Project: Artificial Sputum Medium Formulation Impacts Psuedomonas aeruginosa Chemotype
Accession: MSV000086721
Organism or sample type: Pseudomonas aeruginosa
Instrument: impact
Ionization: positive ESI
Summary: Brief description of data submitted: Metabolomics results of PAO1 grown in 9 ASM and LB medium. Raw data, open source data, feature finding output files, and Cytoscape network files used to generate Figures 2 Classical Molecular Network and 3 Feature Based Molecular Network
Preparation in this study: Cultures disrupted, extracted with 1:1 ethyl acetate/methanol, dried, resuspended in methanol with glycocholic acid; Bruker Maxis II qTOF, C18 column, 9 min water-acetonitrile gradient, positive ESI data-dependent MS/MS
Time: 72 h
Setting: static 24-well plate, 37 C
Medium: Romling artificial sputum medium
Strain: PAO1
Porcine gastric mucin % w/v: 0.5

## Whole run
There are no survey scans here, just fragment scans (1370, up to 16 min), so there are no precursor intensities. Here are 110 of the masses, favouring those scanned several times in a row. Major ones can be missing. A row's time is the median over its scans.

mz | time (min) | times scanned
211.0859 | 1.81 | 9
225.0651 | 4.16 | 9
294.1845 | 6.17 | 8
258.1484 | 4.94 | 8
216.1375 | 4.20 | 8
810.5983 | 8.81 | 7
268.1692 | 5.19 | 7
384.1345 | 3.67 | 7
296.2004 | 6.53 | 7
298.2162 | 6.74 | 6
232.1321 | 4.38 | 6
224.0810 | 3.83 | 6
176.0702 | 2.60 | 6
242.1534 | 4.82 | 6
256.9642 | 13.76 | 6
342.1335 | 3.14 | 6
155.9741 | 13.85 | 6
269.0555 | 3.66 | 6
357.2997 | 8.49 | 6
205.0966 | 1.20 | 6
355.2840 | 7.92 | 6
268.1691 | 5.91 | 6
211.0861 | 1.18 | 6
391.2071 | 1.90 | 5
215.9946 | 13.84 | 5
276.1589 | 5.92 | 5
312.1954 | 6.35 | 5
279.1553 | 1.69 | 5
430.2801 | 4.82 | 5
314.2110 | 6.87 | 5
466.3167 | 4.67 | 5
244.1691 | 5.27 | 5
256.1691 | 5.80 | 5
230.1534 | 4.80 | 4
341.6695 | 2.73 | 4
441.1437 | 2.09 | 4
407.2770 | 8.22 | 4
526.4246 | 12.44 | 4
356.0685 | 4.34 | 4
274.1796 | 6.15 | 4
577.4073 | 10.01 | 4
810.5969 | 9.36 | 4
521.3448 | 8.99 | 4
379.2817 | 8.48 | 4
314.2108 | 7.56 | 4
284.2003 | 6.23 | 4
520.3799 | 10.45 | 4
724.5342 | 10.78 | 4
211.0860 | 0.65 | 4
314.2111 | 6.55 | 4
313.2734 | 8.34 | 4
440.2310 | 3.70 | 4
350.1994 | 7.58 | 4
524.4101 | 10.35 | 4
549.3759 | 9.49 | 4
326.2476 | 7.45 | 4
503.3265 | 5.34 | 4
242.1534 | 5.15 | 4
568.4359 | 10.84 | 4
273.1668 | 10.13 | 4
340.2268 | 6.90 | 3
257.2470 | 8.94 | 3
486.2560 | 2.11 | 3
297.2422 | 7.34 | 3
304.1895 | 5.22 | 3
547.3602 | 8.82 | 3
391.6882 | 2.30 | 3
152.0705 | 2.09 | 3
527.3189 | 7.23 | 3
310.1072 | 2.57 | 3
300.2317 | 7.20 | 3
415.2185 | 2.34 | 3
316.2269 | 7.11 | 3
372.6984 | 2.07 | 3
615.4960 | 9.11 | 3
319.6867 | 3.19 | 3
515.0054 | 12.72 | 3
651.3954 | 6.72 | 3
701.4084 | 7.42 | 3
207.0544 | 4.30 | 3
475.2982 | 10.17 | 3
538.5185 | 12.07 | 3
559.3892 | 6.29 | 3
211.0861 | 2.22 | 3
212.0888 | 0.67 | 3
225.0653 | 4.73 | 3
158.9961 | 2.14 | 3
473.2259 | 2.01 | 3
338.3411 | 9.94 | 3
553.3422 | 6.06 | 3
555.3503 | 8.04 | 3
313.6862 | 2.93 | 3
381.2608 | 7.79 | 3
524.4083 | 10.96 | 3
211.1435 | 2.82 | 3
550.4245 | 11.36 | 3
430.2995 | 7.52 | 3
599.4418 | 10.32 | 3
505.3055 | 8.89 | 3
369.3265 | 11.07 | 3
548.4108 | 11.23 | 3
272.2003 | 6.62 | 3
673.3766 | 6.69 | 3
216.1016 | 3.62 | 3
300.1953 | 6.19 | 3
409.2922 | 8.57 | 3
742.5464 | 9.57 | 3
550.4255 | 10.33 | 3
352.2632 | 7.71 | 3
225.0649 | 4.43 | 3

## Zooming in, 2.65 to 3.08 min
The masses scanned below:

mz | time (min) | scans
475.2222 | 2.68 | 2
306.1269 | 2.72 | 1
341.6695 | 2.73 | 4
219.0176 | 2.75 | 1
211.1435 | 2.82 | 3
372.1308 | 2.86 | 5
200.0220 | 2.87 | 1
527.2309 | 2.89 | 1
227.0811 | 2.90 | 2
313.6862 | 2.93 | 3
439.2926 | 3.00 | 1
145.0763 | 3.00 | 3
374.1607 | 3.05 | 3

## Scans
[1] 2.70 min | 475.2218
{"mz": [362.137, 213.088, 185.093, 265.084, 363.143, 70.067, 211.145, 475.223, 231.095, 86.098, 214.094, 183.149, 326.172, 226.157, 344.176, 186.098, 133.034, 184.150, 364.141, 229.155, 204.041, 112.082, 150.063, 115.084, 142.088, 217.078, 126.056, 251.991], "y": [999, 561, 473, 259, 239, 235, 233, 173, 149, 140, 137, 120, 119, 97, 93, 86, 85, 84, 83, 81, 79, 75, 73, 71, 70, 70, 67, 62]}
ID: Ion C20H35N4O7S+, likely [M+H]+ of C20H34N4O7S; structure open.
Candidates for C20H34N4O7S [M+H]+, with the chance of each: CCC(C)C(N)C(=O)N1CCCC1C(=O)NC(CC(=O)O)C(=O)NC(CCSC)C(=O)O (in silico) (8%); CSCCC(NC(=O)C(CC(=O)O)NC(=O)C1CCCN1C(=O)C(N)CC(C)C)C(=O)O (in silico) (3%); other (89%)
Peaks: 183.149 C10H19N2O+; 185.093 C8H13N2O3+; 213.088 C12H11N3O+•; 229.155 C11H21N2O3+; 231.095 C13H15N2S+; 362.137 C14H24N3O6S+ loss of C6H11NO; 475.223 C20H35N4O7S+ precursor

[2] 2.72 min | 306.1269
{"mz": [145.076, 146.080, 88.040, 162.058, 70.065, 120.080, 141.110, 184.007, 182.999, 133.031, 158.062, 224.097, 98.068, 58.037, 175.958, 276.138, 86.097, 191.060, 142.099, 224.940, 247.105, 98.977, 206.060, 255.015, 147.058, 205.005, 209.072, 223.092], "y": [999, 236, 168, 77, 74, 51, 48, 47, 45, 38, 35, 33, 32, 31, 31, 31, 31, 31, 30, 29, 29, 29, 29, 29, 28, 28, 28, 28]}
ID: By mass alone: 145.076 C9H9N2+, 88.040 C3H6NO2+, 70.065 C4H8N+.

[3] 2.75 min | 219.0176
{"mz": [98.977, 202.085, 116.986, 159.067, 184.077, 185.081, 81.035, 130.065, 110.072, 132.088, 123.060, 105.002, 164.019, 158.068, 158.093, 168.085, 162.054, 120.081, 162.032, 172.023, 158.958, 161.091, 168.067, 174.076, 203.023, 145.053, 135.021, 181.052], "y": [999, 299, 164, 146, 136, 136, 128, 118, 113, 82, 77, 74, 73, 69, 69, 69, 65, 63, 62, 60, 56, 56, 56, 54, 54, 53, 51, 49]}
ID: Likely inorganic or metal-containing ion. A better scan would help confirm this.

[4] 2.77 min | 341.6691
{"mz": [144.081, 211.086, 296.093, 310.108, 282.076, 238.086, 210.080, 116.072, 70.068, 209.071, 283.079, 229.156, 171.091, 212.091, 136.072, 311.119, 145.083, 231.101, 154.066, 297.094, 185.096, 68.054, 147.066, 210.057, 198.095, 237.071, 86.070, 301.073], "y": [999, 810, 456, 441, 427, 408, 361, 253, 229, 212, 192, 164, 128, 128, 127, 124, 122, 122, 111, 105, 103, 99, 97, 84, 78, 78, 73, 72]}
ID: Not annotated.

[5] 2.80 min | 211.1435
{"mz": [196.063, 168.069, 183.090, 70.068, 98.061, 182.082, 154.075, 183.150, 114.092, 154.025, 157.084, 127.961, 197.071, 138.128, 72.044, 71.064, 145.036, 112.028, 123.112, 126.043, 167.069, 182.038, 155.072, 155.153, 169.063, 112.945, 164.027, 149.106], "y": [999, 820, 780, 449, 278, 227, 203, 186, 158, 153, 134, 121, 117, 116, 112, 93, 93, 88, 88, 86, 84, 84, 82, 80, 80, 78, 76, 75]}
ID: Ion formula C11H19N2O2+; adduct and structure open. A better scan would help confirm this. Some main peaks are unassigned, so the spectrum may be mixed.

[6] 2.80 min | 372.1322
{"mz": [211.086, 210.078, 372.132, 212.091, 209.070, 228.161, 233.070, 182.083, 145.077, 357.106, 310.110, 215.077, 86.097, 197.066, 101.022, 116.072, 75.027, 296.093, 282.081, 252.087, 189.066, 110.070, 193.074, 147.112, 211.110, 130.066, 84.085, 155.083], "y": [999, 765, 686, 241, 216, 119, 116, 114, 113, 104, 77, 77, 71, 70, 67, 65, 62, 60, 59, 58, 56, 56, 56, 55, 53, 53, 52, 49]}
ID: [M+H]+ of C20H16F3N3O; best candidate, uncertain: O=C(Nc1cccc(C(F)(F)F)c1)c1ccccc1NCc1ccncc1. A better scan would help confirm this.
Candidates for C20H16F3N3O [M+H]+, with the chance of each: O=C(Nc1cccc(C(F)(F)F)c1)c1ccccc1NCc1ccncc1 (64%); other (36%)
Peaks: 86.097 C5H12N+; 130.066 C6H9FNO+; 182.083 C12H10N2+•; 209.070 C13H9N2O+ loss of C7H8F3N; 210.078 C13H10N2O+•; 211.086 C13H11N2O+ loss of C7H6F3N; 233.070 C15H9N2O+ loss of C5H8F3N; 372.132 C20H17F3N3O+ precursor

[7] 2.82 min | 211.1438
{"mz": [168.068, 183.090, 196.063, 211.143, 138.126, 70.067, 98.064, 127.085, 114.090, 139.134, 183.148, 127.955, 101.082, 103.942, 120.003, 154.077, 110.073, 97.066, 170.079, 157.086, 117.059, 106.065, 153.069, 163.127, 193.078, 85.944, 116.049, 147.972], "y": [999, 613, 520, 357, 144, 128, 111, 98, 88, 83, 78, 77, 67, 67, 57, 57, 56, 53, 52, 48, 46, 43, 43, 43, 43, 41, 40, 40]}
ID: Ion formula probably C11H19N2O2+. A better scan would help confirm this. Some main peaks are unassigned, so the spectrum may be mixed.

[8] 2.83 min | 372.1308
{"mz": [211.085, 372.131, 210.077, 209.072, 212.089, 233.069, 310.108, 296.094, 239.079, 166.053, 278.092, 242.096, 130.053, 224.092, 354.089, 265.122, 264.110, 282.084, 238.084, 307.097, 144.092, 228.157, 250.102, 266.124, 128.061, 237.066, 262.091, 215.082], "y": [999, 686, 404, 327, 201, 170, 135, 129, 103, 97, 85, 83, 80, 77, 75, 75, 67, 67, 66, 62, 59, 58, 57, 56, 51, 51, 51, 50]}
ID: Likely O=C(Nc1cccc(C(F)(F)F)c1)c1ccccc1NCc1ccncc1 (C20H16F3N3O, [M+H]+).
Candidates for C20H16F3N3O [M+H]+, with the chance of each: O=C(Nc1cccc(C(F)(F)F)c1)c1ccccc1NCc1ccncc1 (70%); other (30%)
Peaks: 128.061 C5H7FN3+; 209.072 C13H9N2O+ loss of C7H8F3N; 211.085 C13H11N2O+ from *C(=O)c1ccccc1NCc1ccncc1; 238.084 C13H11F3N+ loss of C7H6N2O; 239.079 C12H10F3N2+ loss of C8H7NO; 242.096 C18H12N+ loss of C2H5F3N2O; 250.102 C17H13FN+ loss of C3H4F2N2O

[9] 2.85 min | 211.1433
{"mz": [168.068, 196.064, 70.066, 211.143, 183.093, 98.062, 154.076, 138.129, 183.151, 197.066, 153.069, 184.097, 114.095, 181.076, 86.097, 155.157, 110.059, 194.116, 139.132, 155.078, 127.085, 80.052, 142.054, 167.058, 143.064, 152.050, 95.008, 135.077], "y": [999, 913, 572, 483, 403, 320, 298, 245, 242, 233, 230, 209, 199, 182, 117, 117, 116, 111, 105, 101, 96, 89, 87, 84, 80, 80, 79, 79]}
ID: Ion formula probably C11H19N2O2+. A better scan would help confirm this. Some main peaks are unassigned, so the spectrum may be mixed.

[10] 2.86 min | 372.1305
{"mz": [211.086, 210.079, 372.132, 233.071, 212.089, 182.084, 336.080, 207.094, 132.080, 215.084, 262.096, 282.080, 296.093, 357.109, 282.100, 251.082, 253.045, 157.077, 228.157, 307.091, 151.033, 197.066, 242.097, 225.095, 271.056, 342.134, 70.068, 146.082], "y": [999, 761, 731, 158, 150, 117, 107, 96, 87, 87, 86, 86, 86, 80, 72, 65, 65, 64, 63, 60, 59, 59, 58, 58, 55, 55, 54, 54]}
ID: Likely O=C(Nc1cccc(C(F)(F)F)c1)c1ccccc1NCc1ccncc1 (C20H16F3N3O, [M+H]+).
Candidates for C20H16F3N3O [M+H]+, with the chance of each: O=C(Nc1cccc(C(F)(F)F)c1)c1ccccc1NCc1ccncc1 (70%); other (30%)
Peaks: 132.080 C9H10N+; 157.077 C7H10FN2O+; 210.079 C13H10N2O+•; 211.086 C13H11N2O+ from *C(=O)c1ccccc1NCc1ccncc1; 233.071 C15H9N2O+ loss of C5H8F3N; 253.045 C16H7F2O+ loss of C4H10FN3; 372.132 C20H17F3N3O+ precursor

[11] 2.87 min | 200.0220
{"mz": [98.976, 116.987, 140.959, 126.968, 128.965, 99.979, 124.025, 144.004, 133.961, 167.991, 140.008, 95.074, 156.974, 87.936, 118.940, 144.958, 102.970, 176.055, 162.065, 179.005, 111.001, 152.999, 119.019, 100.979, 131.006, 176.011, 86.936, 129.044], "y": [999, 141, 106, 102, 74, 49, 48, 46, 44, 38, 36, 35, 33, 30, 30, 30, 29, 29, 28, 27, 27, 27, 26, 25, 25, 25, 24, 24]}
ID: Likely inorganic or metal-containing ion.

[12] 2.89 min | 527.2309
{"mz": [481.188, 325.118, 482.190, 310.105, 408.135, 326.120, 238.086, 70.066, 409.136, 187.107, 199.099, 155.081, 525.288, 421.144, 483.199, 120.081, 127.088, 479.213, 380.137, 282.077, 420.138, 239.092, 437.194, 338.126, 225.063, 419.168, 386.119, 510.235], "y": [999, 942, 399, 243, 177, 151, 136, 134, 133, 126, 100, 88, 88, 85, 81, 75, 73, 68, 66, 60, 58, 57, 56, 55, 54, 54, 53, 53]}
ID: Losses from the precursor: C2H6O to 481.188. By mass alone: 120.081 C8H10N+, 70.066 C4H8N+.

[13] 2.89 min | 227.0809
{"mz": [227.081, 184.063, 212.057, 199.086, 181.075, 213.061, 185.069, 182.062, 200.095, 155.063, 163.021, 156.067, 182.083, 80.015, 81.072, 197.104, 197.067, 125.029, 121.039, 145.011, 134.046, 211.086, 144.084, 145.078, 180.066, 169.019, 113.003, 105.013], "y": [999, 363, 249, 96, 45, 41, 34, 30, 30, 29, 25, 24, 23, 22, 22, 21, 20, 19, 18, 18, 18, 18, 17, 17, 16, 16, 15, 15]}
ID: Ion C13H11N2O2+, likely [M+H]+ of C13H10N2O2; structure open. A better scan would help confirm this.
Peaks: 121.039 C6H5N2O+ loss of C7H6O; 181.075 C12H9N2+ loss of CH2O2; 184.063 C11H8N2O+•; 199.086 C12H11N2O+ loss of CO; 212.057 C12H8N2O2+•; 227.081 C13H11N2O2+ precursor

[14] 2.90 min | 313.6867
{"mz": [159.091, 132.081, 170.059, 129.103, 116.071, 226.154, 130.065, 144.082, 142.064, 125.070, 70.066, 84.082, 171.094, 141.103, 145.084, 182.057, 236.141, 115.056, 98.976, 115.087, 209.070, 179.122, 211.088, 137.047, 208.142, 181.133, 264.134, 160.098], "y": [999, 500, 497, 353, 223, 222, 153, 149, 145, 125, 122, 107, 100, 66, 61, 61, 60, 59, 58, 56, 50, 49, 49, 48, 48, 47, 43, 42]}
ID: Unknown.

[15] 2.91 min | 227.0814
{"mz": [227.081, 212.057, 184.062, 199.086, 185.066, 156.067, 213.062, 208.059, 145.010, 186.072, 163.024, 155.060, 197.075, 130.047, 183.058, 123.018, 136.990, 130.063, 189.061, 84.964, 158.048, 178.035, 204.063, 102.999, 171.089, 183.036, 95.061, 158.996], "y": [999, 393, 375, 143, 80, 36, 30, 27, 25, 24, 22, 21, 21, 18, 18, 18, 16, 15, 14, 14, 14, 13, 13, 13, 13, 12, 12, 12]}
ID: Ion C13H11N2O2+, likely [M+H]+ of C13H10N2O2; structure open. A better scan would help confirm this.
Peaks: 155.060 C10H7N2+ loss of C3H4O2; 184.062 C11H8N2O+•; 199.086 C12H11N2O+ loss of CO; 212.057 C12H8N2O2+•; 227.081 C13H11N2O2+ precursor

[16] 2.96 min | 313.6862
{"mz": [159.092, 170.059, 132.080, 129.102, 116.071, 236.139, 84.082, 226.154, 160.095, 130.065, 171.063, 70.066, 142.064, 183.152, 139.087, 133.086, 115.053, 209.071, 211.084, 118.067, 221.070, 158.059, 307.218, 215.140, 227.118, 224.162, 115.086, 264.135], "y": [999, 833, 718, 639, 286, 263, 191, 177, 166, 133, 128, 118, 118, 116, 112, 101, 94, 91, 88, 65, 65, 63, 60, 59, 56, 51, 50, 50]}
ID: No confident match or formula.

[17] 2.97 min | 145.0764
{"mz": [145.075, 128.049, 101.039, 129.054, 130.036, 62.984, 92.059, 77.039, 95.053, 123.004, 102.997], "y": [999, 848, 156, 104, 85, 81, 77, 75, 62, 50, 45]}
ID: Ion C9H9N2+, likely [M+H]+ of C9H8N2; structure open. A better scan would help confirm this.
Candidates for C9H8N2 [M+H]+, with the chance of each: 2-aminoquinoline, Nc1ccc2ccccc2n1 (20%); 4-Aminoquinoline, Nc1ccnc2ccccc12 (12%); 8-Aminoquinoline, Nc1cccc2cccnc12 (6%); isoquinolin-1-amine, Nc1nccc2ccccc12 (3%); other (59%)
Peaks: 77.039 C6H5+ loss of C3H4N2; 101.039 C8H5+ loss of CH4N2; 128.049 C9H6N+ loss of NH3; 145.075 C9H9N2+ precursor

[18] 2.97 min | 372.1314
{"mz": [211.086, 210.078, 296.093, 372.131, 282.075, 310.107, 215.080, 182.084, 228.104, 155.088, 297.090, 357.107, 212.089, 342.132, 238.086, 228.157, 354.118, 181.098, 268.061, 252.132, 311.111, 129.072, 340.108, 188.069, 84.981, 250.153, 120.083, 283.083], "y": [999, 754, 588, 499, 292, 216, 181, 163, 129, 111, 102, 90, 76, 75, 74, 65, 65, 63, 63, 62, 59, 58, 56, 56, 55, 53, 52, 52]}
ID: [M+H]+ of C20H16F3N3O; best candidate, uncertain: O=C(Nc1cccc(C(F)(F)F)c1)c1ccccc1NCc1ccncc1. A better scan would help confirm this.
Candidates for C20H16F3N3O [M+H]+, with the chance of each: O=C(Nc1cccc(C(F)(F)F)c1)c1ccccc1NCc1ccncc1 (64%); other (36%)
Peaks: 120.083 C5H11FNO+; 210.078 C13H10N2O+•; 211.086 C13H11N2O+ loss of C7H6F3N; 228.104 C14H13FN2+•; 372.131 C20H17F3N3O+ precursor

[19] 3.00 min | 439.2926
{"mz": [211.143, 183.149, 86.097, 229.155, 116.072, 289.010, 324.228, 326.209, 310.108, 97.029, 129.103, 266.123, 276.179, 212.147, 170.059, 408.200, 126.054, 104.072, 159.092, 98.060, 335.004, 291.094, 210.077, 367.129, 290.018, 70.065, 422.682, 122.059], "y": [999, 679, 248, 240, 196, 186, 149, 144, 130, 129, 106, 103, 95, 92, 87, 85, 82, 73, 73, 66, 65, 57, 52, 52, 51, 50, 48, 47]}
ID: Ion C22H39N4O5+, likely [M+H]+ of C22H38N4O5; structure open.
Candidates for C22H38N4O5 [M+H]+, with the chance of each: CC(C)CC(N)C(=O)N1CCCC1C(=O)NC(CC(C)C)C(=O)N1CCCC1C(=O)O (in silico) (7%); CCC(C)C(N)C(=O)N1CCCC1C(=O)NC(CC(C)C)C(=O)N1CCCC1C(=O)O (in silico) (4%); CCC(C)C(NC(=O)C1CCCN1C(=O)C(N)CC(C)C)C(=O)N1CCCC1C(=O)O (in silico) (3%); other (86%)
Peaks: 70.065 C4H8N+; 86.097 C5H12N+; 98.060 C5H8NO+; 122.059 C7H8NO+; 126.054 C6H8NO2+; 129.103 C6H13N2O+; 159.092 C10H11N2+; 170.059 C11H8NO+; 183.149 C10H19N2O+; 211.143 C11H19N2O2+; 229.155 C11H21N2O3+; 276.179 C13H26NO5+ loss of C9H13N3; 324.228 C17H30N3O3+ loss of C5H9NO2

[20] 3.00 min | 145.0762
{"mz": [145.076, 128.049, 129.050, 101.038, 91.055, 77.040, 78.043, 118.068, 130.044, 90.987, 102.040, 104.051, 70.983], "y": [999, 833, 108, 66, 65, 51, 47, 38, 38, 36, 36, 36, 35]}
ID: Ion C9H9N2+, likely [M+H]+ of C9H8N2; structure open. A better scan would help confirm this.
Candidates for C9H8N2 [M+H]+, with the chance of each: 2-aminoquinoline, Nc1ccc2ccccc2n1 (22%); 4-Aminoquinoline, Nc1ccnc2ccccc12 (14%); 8-Aminoquinoline, Nc1cccc2cccnc12 (7%); isoquinolin-1-amine, Nc1nccc2ccccc12 (3%); other (54%)
Peaks: 91.055 C7H7+ loss of C2H2N2; 101.038 C8H5+ loss of CH4N2; 128.049 C9H6N+ loss of NH3; 145.076 C9H9N2+ precursor

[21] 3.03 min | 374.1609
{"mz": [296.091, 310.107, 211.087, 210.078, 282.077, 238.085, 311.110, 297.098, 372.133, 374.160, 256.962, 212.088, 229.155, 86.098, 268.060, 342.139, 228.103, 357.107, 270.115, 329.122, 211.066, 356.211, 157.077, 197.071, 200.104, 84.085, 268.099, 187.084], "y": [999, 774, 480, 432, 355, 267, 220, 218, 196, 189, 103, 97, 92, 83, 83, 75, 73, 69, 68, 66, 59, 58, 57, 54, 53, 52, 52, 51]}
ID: Ion formula probably C20H24NO6+.
Peaks: 238.085 C15H12NO2+ loss of C5H12O4; 296.091 C17H14NO4+; 297.098 C17H15NO4+•; 310.107 C18H16NO4+; 374.160 C20H24NO6+ precursor

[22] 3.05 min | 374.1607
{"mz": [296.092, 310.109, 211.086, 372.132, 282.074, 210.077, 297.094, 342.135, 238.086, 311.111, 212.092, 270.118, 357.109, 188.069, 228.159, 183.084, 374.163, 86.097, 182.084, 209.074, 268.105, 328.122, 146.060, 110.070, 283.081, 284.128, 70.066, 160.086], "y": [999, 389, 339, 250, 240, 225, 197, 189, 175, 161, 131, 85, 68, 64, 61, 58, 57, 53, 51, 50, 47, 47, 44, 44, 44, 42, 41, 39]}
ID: Ion formula probably C20H24NO6+.

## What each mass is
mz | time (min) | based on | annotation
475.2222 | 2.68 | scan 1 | probably C20H34N4O7S [M+H]+
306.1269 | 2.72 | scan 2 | no label
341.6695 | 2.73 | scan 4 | no label
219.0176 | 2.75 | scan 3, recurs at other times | probably an inorganic or metal-containing ion (perhaps background, or a peak's tail)
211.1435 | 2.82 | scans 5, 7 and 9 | probably C11H19N2O2+ (the spectrum may be mixed)
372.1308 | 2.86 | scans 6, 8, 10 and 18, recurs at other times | likely O=C(Nc1cccc(C(F)(F)F)c1)c1ccccc1NCc1ccncc1, C20H16F3N3O [M+H]+ (perhaps background, or a peak's tail)
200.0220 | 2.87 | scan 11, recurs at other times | probably an inorganic or metal-containing ion (perhaps background, or a peak's tail)
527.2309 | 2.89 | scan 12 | no label
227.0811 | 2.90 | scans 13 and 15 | probably C13H10N2O2 [M+H]+
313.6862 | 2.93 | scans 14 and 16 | no label
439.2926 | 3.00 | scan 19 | probably C22H38N4O5 [M+H]+
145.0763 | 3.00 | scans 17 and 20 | probably C9H8N2 [M+H]+
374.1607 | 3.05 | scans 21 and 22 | tentatively C20H24NO6+